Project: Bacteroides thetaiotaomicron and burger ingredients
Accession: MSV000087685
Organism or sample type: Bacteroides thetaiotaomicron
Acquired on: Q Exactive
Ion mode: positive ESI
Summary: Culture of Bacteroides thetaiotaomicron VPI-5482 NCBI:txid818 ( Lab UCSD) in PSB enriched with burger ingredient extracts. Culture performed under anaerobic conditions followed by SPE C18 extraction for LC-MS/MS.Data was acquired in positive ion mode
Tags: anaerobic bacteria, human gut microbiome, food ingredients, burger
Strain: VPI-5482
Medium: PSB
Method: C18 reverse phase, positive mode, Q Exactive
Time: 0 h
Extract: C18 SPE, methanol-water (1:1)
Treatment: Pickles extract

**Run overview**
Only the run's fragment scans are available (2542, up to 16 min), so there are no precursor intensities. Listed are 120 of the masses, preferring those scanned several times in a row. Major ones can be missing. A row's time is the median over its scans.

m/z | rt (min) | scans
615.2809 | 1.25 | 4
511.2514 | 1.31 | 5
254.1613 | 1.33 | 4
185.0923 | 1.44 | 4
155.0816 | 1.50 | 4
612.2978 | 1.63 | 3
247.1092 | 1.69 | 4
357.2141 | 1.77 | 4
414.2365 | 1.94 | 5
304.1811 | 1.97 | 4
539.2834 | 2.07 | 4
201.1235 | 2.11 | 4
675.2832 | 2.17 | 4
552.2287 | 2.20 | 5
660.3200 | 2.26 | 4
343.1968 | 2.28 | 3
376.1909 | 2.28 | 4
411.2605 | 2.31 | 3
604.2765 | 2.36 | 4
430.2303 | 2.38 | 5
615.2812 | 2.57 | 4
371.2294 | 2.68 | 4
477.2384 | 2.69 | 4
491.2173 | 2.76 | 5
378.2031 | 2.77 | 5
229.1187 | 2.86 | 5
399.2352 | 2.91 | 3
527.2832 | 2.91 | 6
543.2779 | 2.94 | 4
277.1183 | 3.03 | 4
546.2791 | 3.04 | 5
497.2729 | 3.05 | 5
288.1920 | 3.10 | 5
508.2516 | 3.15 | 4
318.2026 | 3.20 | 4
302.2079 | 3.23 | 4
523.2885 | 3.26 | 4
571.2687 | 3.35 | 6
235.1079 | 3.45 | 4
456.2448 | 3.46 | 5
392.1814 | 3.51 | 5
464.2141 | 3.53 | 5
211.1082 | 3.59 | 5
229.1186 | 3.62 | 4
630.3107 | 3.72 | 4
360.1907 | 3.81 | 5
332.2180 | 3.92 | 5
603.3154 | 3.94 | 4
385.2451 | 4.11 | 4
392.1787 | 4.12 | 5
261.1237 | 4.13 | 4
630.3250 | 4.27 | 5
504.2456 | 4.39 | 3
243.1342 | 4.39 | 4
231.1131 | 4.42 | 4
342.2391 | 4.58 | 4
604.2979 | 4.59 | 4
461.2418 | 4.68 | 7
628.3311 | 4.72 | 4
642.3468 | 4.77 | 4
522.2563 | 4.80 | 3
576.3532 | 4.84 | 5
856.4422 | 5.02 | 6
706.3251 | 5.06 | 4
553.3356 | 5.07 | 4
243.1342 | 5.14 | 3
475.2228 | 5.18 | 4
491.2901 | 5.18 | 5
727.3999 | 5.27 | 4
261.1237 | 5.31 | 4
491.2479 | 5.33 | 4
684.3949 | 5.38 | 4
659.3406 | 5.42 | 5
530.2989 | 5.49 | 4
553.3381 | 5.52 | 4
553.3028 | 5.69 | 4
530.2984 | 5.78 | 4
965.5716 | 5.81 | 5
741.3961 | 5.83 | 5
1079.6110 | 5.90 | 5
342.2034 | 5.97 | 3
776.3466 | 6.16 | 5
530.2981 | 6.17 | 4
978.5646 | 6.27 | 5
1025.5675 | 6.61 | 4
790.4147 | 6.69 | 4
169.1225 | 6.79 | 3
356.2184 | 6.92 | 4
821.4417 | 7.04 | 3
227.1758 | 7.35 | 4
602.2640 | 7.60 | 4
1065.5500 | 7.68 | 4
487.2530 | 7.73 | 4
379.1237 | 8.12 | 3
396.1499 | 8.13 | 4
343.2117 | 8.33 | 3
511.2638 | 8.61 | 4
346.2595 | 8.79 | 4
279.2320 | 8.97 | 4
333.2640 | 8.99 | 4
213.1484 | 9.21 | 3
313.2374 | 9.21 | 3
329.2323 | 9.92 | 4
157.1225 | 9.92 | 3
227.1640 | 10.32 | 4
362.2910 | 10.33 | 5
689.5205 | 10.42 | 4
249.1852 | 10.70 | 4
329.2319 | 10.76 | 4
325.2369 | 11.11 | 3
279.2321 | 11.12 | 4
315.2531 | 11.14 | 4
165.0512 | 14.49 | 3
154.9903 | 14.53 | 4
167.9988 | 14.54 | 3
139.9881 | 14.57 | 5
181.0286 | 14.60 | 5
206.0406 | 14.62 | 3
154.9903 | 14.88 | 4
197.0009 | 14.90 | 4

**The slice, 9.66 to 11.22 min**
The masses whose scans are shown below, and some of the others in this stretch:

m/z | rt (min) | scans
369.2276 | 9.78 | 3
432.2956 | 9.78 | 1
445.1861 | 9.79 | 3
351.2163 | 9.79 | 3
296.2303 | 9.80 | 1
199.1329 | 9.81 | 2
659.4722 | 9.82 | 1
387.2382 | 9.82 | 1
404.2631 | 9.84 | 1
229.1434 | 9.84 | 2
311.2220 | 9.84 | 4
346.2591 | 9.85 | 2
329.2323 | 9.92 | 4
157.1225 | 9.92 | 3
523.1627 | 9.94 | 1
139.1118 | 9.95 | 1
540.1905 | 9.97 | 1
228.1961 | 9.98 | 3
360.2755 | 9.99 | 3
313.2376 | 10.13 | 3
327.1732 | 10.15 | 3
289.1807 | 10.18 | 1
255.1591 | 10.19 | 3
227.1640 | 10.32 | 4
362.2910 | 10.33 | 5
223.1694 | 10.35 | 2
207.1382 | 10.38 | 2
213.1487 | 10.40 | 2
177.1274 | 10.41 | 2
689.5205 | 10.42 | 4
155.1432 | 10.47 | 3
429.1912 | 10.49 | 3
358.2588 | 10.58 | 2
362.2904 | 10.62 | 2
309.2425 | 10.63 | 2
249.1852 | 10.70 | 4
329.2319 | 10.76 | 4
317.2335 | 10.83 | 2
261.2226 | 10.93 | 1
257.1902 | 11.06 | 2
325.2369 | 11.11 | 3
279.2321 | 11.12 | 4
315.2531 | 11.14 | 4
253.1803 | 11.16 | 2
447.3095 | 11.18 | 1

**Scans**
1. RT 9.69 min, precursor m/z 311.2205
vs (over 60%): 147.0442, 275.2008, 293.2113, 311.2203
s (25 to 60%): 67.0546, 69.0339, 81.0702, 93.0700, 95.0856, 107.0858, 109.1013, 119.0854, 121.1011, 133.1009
Composition C18H31O4+; not identified further. Estimated probability 1.00.
Peak assignments: 67.0546 = C5H7+; 69.0339 = C4H5O+; 81.0702 = C6H9+; 93.0700 = C7H9+; 95.0856 = C7H11+; 107.0858 = C8H11+; 109.1013 = C8H13+; 119.0854 = C9H11+; 121.1011 = C9H13+; 133.1009 = C10H13+; 147.0442 = C9H7O2+; 275.2008 = C18H27O2+ (loss of 2 H2O); 293.2113 = C18H29O3+ (loss of H2O); 311.2203 = C18H31O4+ precursor

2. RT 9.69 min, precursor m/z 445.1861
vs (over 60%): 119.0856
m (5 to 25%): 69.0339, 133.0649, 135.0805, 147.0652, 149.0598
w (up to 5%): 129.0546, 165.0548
Likely formula C24H28O8 ([M+H]+, ion C24H29O8+). Estimated probability 0.75.
Peak assignments: 69.0339 = C4H5O+; 119.0856 = C9H11+; 129.0546 = C6H9O3+; 133.0649 = C9H9O+; 135.0805 = C9H11O+; 147.0652 = C6H11O4+; 149.0598 = C9H9O2+; 165.0548 = C9H9O3+

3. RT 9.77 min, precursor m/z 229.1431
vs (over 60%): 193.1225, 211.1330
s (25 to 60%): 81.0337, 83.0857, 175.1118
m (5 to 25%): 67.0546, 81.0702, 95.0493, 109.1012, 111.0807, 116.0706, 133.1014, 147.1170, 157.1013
Likely formula C12H20O4 ([M+H]+, ion C12H21O4+). Estimated probability 0.97.
Peak assignments: 67.0546 = C5H7+; 81.0337 = C5H5O+; 81.0702 = C6H9+; 83.0857 = C6H11+; 95.0493 = C6H7O+; 109.1012 = C8H13+; 111.0807 = C7H11O+; 133.1014 = C10H13+; 147.1170 = C11H15+; 157.1013 = C12H13+; 175.1118 = C12H15O+ (loss of 3 H2O); 193.1225 = C12H17O2+ (loss of 2 H2O); 211.1330 = C12H19O3+ (loss of H2O)
Chance of each structure for C12H20O4 [M+H]+: 9,12-Dioxo-dodecanoic acid, O=CCCC(=O)CCCCCCCC(=O)O (0.18); 7-(3-hydroxy-6-oxabicyclo[3.1.0]hexan-2-yl)heptanoic acid, O=C(O)CCCCCCC1C(O)CC2OC21 (0.04); other (0.78)

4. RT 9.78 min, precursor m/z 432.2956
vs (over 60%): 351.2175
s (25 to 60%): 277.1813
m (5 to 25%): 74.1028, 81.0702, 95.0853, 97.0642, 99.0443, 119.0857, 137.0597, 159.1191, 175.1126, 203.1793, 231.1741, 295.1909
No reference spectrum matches. Formula: undetermined. By mass alone: 119.0857 C9H11+, 99.0443 C5H7O2+, 95.0853 C7H11+, 81.0702 C6H9+.

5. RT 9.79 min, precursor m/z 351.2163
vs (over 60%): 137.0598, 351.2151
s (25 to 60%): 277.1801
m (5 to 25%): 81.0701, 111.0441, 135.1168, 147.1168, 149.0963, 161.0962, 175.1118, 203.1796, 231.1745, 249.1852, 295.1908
Composition C20H31O5+; not identified further. Estimated probability 0.99.
Peak assignments: 81.0701 = C6H9+; 111.0441 = C6H7O2+; 135.1168 = C10H15+; 137.0598 = C8H9O2+; 147.1168 = C11H15+; 149.0963 = C10H13O+; 161.0962 = C11H13O+; 175.1118 = C12H15O+; 203.1796 = C15H23+; 231.1745 = C16H23O+; 249.1852 = C16H25O2+; 277.1801 = C17H25O3+ (loss of C3H6O2); 295.1908 = C17H27O4+ (loss of C3H4O); 351.2151 = C20H31O5+ precursor

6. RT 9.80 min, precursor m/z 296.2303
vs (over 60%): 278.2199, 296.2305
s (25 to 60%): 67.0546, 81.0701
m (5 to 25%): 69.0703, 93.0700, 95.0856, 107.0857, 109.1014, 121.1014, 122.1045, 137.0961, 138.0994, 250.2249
Composition C18H31O3+; not identified further. What was isolated is the M+1 isotope of that ion.

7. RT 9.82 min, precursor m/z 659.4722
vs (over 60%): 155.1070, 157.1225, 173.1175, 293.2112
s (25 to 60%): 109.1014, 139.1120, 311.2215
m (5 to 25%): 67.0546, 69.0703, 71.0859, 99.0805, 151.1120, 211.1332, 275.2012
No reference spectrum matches. Candidate ion formulas, none certain: C36H67O10+ 0.50. By mass alone: 173.1175 C9H17O3+, 157.1225 C9H17O2+, 155.1070 C9H15O2+, 151.1120 C10H15O+, 139.1120 C9H15O+, 109.1014 C8H13+, 99.0805 C6H11O+, 71.0859 C5H11+, 69.0703 C5H9+, 67.0546 C5H7+.

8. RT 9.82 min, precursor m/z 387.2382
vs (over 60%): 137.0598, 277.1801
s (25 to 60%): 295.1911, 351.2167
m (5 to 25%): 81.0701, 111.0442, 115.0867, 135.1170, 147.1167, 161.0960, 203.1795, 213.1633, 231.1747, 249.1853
Likely formula C20H34O7 ([M+H]+, ion C20H35O7+). Estimated probability 0.74.
Peak assignments: 81.0701 = C6H9+; 111.0442 = C6H7O2+; 135.1170 = C10H15+; 137.0598 = C8H9O2+; 147.1167 = C11H15+; 161.0960 = C11H13O+; 203.1795 = C15H23+; 249.1853 = C16H25O2+; 277.1801 = C17H25O3+; 295.1911 = C17H27O4+ (loss of C3H8O3); 351.2167 = C20H31O5+ (loss of 2 H2O)
Chance of each structure for C20H34O7 [M+H]+: CC1=C(C)C(O)(CCCCCCCCCCC(=O)OCC(O)CO)OC1=O (in silico) (0.15); other (0.85)

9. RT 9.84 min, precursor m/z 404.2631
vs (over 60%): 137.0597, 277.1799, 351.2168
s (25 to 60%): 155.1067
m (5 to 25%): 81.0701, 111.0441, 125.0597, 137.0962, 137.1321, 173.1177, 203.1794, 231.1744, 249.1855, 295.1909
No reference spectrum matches. Candidate ion formulas, none certain: C20H38NO7+ 0.18. By mass alone: 173.1177 C9H17O3+, 155.1067 C9H15O2+, 137.1321 C10H17+, 137.0962 C9H13O+, 125.0597 C7H9O2+, 111.0441 C6H7O2+, 81.0701 C6H9+.

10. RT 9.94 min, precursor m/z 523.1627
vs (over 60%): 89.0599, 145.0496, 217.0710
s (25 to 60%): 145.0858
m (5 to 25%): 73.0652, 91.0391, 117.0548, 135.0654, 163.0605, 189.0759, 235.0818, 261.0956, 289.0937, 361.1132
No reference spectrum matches. Formula: undetermined. By mass alone: 163.0605 C6H11O5+, 145.0858 C7H13O3+, 145.0496 C6H9O4+, 135.0654 C5H11O4+, 117.0548 C5H9O3+, 91.0391 C3H7O3+, 89.0599 C4H9O2+, 73.0652 C4H9O+.

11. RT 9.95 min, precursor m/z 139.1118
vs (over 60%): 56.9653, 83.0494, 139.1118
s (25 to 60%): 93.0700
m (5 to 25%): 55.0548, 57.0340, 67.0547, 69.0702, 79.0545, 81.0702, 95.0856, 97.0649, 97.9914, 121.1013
Composition C9H15O+; not identified further. Estimated probability 1.00.
Peak assignments: 55.0548 = C4H7+ (loss of C5H8O); 57.0340 = C3H5O+ (loss of C6H10); 67.0547 = C5H7+ (loss of C4H8O); 69.0702 = C5H9+ (loss of C4H6O); 79.0545 = C6H7+ (loss of C3H8O); 81.0702 = C6H9+ (loss of C3H6O); 83.0494 = C5H7O+ (loss of C4H8); 93.0700 = C7H9+ (loss of C2H6O); 95.0856 = C7H11+ (loss of C2H4O); 97.0649 = C6H9O+ (loss of C3H6); 121.1013 = C9H13+ (loss of H2O); 139.1118 = C9H15O+ precursor

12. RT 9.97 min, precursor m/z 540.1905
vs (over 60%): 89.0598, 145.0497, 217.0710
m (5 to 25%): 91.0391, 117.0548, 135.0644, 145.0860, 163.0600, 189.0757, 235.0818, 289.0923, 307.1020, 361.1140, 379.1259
[M+NH4]+ of C21H30O15; best candidate, uncertain: CC(O)C(=O)OC(C)C(=O)OC(C)C(=O)OC(C)C(=O)OC(C)C(=O)OC(C)C(=O)OC(C)C(=O)O. Estimated probability 0.67. Class: Carboxylic acids and derivatives.
Peak assignments: 89.0598 = C4H9O2+; 91.0391 = C3H7O3+; 117.0548 = C5H9O3+; 135.0644 = C5H11O4+; 145.0497 = C6H9O4+; 145.0860 = C7H13O3+; 163.0600 = C6H11O5+; 189.0757 = C8H13O5+; 217.0710 = C9H13O6+; 235.0818 = C9H15O7+; 289.0923 = C12H17O8+; 307.1020 = C12H19O9+; 361.1140 = C15H21O10+
Chance of each structure for C21H30O15 [M+NH4]+: CC(O)C(=O)OC(C)C(=O)OC(C)C(=O)OC(C)C(=O)OC(C)C(=O)OC(C)C(=O)OC(C)C(=O)O (0.67); other (0.33)

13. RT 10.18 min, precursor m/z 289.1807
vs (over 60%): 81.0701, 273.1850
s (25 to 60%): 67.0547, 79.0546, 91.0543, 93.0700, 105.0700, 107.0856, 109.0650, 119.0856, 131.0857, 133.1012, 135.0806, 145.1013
Composition C18H25O3+; not identified further. Estimated probability 0.99.
Peak assignments: 67.0547 = C5H7+; 79.0546 = C6H7+; 81.0701 = C6H9+; 91.0543 = C7H7+; 93.0700 = C7H9+; 105.0700 = C8H9+; 107.0856 = C8H11+; 109.0650 = C7H9O+; 119.0856 = C9H11+; 131.0857 = C10H11+; 133.1012 = C10H13+; 135.0806 = C9H11O+; 145.1013 = C11H13+

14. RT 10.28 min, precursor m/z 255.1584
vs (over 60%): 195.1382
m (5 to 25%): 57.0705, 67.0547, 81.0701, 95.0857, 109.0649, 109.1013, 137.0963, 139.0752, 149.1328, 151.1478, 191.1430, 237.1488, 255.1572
Likely formula C14H22O4 ([M+H]+, ion C14H23O4+). Estimated probability 0.87.
Peak assignments: 57.0705 = C4H9+; 67.0547 = C5H7+; 81.0701 = C6H9+; 95.0857 = C7H11+; 109.0649 = C7H9O+; 109.1013 = C8H13+; 137.0963 = C9H13O+; 139.0752 = C8H11O2+; 149.1328 = C11H17+; 151.1478 = C11H19+; 191.1430 = C13H19O+ (loss of CH2O2 + H2O); 195.1382 = C12H19O2+ (loss of C2H4O2); 237.1488 = C14H21O3+ (loss of H2O); 255.1572 = C14H23O4+ precursor

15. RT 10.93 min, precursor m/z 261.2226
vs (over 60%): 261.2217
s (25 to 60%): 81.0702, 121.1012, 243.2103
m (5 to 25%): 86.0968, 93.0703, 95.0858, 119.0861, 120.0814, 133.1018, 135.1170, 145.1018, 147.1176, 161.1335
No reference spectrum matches. Formula: undetermined. By mass alone: 147.1176 C11H15+, 145.1018 C11H13+, 135.1170 C10H15+, 133.1018 C10H13+, 121.1012 C9H13+, 119.0861 C9H11+, 95.0858 C7H11+, 93.0703 C7H9+, 81.0702 C6H9+.

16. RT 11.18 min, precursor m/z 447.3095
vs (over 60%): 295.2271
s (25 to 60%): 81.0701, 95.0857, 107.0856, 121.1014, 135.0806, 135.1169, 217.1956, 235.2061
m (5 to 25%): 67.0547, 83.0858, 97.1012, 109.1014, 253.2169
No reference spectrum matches. Candidate ion formulas, none certain: C27H43O5+ 0.46. By mass alone: 135.1169 C10H15+, 135.0806 C9H11O+, 121.1014 C9H13+, 109.1014 C8H13+, 107.0856 C8H11+, 97.1012 C7H13+, 95.0857 C7H11+, 83.0858 C6H11+, 81.0701 C6H9+, 67.0547 C5H7+.

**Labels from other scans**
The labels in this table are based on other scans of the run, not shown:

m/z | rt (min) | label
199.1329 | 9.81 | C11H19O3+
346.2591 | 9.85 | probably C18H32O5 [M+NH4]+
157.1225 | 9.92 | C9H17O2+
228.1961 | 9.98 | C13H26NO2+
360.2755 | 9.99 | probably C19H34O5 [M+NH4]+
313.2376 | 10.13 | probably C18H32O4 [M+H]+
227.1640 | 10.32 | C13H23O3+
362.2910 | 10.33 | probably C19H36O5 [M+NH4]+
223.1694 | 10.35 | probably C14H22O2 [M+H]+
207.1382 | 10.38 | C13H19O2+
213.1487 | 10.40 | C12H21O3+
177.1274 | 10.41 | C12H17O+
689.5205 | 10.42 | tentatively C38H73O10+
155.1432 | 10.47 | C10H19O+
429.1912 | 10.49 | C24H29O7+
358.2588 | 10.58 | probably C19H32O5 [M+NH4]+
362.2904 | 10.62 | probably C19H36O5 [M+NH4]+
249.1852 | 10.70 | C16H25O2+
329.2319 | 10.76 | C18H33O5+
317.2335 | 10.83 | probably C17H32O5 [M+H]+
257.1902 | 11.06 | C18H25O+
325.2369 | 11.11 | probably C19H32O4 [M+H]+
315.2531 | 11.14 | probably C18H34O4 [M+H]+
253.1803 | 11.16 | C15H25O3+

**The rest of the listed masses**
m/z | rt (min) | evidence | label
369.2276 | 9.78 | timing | probably [M+H-H2O]+ of the molecule that gives 387.2382 (C20H34O7)
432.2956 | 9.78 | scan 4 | unlabelled
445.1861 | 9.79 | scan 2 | probably C24H28O8 [M+H]+
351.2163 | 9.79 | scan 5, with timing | probably [M+H-2H2O]+ of the molecule that gives 387.2382 (C20H34O7)
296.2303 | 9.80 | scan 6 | perhaps an isotope peak of C18H31O3+
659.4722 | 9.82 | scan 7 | unlabelled
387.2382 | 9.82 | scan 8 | probably C20H34O7 [M+H]+
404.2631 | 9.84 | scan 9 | unlabelled
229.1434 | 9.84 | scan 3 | probably C12H20O4 [M+H]+
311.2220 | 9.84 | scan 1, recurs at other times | C18H31O4+ (perhaps background, or a peak's tail)
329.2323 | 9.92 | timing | probably [M+H]+ of the molecule that gives 346.2591 (C18H32O5)
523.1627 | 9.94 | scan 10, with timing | probably [M+H]+ of the molecule that gives 540.1905 (C21H30O15)
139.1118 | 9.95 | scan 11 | C9H15O+
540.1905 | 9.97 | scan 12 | tentatively CC(O)C(=O)OC(C)C(=O)OC(C)C(=O)OC(C)C(=O)OC(C)C(=O)OC(C)C(=O)OC(C)C(=O)O, C21H30O15 [M+NH4]+
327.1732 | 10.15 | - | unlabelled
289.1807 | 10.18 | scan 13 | C18H25O3+
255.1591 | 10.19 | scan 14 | probably C14H22O4 [M+H]+
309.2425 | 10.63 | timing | probably [M+H-2H2O]+ of the molecule that gives 362.2904 (C19H36O5)
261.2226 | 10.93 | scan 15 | unlabelled
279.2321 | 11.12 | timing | probably [M+H-2H2O]+ of the molecule that gives 315.2531 (C18H34O4)
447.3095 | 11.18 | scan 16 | unlabelled

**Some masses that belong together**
- At 9.82 min, 3 masses probably come from one molecule, C20H34O7: 387.2382 [M+H]+, 369.2276 [M+H-H2O]+ and 351.2163 [M+H-2H2O]+.
- At 9.85 min, 2 masses probably come from one molecule, C18H32O5: 346.2591 [M+NH4]+ and 329.2323 [M+H]+.
- At 9.97 min, 2 masses probably come from one molecule, tentatively CC(O)C(=O)OC(C)C(=O)OC(C)C(=O)OC(C)C(=O)OC(C)C(=O)OC(C)C(=O)OC(C)C(=O)O (C21H30O15): 540.1905 [M+NH4]+ and 523.1627 [M+H]+.
- At 10.62 min, 2 masses probably come from one molecule, C19H36O5: 362.2904 [M+NH4]+ and 309.2425 [M+H-2H2O]+.
- At 11.14 min, 2 masses probably come from one molecule, C18H34O4: 315.2531 [M+H]+ and 279.2321 [M+H-2H2O]+.